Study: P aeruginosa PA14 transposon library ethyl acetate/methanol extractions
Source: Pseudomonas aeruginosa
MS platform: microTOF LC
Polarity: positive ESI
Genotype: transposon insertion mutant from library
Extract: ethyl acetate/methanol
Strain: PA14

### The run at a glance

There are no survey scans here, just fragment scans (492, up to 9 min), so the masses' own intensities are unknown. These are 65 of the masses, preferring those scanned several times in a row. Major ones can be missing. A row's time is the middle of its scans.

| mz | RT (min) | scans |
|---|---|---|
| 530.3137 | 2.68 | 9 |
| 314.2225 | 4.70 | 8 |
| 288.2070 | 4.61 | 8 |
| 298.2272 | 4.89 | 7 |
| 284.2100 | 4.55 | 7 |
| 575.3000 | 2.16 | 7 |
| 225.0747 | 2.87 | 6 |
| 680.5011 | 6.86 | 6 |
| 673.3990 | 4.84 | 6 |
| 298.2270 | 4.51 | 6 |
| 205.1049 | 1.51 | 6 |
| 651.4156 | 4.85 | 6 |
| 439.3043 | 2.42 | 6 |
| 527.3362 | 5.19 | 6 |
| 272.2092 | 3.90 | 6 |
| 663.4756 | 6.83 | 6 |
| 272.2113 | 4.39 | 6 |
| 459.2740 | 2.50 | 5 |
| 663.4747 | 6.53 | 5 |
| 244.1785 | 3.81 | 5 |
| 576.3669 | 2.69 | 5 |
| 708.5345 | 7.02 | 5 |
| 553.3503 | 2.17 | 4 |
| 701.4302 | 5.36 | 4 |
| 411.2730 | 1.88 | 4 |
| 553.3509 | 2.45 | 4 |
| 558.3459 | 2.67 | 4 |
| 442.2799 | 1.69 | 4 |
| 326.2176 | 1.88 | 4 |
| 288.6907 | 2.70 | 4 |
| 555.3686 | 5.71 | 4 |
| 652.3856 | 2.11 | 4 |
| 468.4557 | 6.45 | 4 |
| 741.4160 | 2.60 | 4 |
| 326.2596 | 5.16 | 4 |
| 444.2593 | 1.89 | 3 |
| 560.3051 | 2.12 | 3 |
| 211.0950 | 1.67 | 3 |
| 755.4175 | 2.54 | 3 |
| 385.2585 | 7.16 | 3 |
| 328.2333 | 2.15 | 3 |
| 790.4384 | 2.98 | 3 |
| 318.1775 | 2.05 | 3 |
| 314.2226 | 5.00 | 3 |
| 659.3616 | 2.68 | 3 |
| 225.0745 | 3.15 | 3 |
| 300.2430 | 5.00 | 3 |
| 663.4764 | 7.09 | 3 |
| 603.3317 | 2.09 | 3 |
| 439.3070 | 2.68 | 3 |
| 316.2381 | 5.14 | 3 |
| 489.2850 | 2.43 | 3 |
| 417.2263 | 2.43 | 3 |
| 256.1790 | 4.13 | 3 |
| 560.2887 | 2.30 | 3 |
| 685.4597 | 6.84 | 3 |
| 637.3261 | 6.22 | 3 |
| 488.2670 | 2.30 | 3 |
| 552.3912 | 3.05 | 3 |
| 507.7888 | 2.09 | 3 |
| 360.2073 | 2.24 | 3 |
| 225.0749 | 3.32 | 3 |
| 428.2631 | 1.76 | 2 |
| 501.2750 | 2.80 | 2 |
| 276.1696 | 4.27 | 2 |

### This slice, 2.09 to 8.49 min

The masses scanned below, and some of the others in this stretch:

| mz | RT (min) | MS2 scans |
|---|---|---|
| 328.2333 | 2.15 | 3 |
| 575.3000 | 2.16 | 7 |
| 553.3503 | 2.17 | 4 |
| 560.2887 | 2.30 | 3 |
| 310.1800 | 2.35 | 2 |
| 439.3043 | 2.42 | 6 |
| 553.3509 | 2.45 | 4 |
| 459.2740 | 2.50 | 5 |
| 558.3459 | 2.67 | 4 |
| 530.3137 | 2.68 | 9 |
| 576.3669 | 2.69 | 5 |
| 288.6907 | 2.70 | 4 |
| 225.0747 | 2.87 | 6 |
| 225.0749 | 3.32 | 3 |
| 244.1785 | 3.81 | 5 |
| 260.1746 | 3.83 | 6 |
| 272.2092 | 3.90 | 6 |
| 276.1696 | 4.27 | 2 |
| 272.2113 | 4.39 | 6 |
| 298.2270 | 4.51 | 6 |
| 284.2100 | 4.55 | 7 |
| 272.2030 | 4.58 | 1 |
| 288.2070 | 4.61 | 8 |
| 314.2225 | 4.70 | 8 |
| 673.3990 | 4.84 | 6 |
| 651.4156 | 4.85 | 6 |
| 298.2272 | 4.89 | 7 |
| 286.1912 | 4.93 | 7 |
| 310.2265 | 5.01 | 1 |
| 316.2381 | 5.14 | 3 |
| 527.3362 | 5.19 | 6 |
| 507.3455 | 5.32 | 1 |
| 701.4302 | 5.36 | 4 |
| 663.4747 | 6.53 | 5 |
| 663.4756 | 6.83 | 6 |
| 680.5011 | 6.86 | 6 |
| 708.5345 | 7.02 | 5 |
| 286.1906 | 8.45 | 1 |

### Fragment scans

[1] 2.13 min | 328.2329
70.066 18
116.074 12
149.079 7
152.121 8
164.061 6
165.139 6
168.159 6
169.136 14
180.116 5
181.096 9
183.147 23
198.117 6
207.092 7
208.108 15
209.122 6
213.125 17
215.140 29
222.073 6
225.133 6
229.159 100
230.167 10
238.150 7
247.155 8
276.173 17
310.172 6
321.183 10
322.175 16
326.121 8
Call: Tentative composition C14H34NO7+. The call may need more than this one scan. Much of the strong signal is not assigned to this ion.

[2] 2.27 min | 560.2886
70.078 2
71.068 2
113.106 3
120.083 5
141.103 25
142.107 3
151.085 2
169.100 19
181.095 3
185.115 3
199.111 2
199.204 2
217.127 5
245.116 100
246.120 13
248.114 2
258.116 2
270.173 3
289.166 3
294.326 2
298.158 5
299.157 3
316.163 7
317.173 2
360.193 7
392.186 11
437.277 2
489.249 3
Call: Likely formula C24H41N5O10 ([M+H]+, ion C24H42N5O10+). This scan alone may not settle the call. (p = 0.77).
Candidates for C24H41N5O10 [M+H]+, with the chance of each: CCC(C)C(NC(=O)C(CCC(=O)O)NC(=O)C(N)C(C)O)C(=O)N1CCCC1C(=O)NC(C(=O)O)C(C)O (in silico) 0.09 | CC(C)CC(NC(=O)C(CCC(=O)O)NC(=O)C(N)C(C)O)C(=O)N1CCCC1C(=O)NC(C(=O)O)C(C)O (in silico) 0.05 | none of these 0.86

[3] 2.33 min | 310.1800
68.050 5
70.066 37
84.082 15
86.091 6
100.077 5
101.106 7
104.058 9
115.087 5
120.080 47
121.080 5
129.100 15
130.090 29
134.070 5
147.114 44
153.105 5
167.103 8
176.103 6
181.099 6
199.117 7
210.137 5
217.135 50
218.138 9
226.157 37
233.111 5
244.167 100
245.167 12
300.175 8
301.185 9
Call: Tentative composition C15H24N3O4+. The call may need more than this one scan. (p = 0.61).
Candidates for C15H23N3O4 [M+H]+, with the chance of each: Pro-Pro-Pro, O=C(O)C1CCCN1C(=O)C1CCCN1C(=O)C1CCCN1 0.35 | none of these 0.65

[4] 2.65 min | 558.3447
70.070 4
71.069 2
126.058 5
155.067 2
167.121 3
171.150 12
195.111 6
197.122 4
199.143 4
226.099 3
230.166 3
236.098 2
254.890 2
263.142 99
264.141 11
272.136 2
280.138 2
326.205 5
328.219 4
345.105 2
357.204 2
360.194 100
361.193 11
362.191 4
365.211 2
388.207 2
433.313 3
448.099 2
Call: Tentative composition C28H44N7O5+. This ion alone may not settle the call. (p = 0.55)

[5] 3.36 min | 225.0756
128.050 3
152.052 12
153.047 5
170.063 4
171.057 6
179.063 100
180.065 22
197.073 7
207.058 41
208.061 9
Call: Tentative composition C12H9N4O+. Much of the strong signal is not assigned to this ion.

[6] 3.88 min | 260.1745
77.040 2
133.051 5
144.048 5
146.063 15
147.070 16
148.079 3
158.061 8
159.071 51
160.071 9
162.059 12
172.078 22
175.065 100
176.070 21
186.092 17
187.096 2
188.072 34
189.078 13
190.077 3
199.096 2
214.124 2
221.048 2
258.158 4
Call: Likely calcium adduct ion: CaC15H26N+. (p = 0.82)

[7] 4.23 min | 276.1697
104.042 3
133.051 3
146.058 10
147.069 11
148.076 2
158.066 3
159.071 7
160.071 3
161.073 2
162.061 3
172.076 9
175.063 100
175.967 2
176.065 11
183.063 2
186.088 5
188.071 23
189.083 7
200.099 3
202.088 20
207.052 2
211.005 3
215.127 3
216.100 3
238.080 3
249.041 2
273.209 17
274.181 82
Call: Tentative composition C15H22N3O2+. The call may need more than this one scan. (p = 0.56).
Candidates for C15H21N3O2 [M+H]+, with the chance of each: 3-(4-aminobutyl)-6-benzylpiperazine-2,5-dione, NCCCCC1NC(=O)C(Cc2ccccc2)NC1=O 0.14 | none of these 0.86

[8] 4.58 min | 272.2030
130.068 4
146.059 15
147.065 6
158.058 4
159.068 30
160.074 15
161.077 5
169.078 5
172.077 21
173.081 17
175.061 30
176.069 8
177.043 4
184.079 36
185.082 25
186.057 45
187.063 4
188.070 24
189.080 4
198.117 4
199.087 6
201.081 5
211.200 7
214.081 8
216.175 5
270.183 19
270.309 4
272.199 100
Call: Peaks explained: 172.077 C11H10NO+, 146.059 C9H8NO+. Likely formula C18H25NO ([M+H]+, ion C18H26NO+).

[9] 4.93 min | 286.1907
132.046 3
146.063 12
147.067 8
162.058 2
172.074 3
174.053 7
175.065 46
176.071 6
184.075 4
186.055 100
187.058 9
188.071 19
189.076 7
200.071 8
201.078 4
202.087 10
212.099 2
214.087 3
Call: Likely calcium adduct ion: CaC17H28N+. (p = 0.81)

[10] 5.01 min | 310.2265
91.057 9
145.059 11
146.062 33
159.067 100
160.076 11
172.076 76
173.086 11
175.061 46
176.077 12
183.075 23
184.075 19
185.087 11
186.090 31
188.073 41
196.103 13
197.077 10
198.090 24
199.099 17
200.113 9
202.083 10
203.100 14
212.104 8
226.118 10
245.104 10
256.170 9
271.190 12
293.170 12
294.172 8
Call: Likely calcium adduct ion: CaC16H34N2O+. (p = 0.59)

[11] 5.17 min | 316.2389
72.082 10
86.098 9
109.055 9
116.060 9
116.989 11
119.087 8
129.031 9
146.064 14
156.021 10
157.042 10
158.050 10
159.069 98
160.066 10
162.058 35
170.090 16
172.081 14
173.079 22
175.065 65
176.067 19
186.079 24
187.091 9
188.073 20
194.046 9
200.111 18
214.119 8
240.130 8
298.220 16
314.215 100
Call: Likely magnesium adduct ion: MgC16H33N2ONa+. (p = 0.55)

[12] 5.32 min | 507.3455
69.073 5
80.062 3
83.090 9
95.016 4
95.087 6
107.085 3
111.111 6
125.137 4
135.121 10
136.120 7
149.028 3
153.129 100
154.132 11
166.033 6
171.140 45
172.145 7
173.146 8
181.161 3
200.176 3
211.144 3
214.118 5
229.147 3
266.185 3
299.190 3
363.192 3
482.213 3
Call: Tentative composition C26H49O9+. The selected precursor is its M+2 isotope peak. (p = 0.60)

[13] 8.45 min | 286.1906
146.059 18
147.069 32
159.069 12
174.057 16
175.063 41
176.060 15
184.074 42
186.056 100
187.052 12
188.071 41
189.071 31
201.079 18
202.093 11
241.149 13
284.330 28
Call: Likely calcium adduct ion: CaC15H29NNa+. (p = 0.79)

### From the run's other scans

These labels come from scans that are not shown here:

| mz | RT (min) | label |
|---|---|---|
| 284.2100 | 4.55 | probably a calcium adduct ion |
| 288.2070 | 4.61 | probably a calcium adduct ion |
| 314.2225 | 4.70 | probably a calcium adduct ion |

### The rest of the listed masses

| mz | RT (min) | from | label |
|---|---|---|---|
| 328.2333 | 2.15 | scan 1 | tentatively C14H34NO7+ (the spectrum may be mixed) |
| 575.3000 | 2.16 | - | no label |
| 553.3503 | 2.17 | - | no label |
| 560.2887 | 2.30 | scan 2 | probably C24H41N5O10 [M+H]+ |
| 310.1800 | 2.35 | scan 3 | tentatively C15H24N3O4+ |
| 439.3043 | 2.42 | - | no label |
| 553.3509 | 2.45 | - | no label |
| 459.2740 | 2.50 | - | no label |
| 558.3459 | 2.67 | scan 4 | tentatively C28H44N7O5+ |
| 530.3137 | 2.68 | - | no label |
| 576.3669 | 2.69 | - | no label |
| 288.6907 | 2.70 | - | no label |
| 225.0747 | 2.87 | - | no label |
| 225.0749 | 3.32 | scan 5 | tentatively C12H9N4O+ (the spectrum may be mixed) |
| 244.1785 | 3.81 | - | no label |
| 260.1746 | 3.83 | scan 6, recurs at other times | probably a calcium adduct ion (perhaps background, or a peak's tail) |
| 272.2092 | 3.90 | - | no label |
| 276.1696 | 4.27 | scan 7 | tentatively C15H22N3O2+ |
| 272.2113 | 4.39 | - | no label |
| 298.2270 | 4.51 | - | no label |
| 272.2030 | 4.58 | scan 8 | probably C18H25NO [M+H]+ |
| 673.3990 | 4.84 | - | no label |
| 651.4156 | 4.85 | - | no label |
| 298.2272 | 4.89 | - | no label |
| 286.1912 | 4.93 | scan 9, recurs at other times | probably a calcium adduct ion (perhaps background, or a peak's tail) |
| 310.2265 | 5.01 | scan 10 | probably a calcium adduct ion |
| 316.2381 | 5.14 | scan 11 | probably a magnesium adduct ion |
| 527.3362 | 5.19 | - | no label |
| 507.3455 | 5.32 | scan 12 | perhaps an isotope peak of C26H49O9+ |
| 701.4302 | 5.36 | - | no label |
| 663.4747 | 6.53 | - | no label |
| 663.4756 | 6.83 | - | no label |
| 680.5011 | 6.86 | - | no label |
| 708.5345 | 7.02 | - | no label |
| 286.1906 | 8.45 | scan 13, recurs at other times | probably a calcium adduct ion (perhaps background, or a peak's tail) |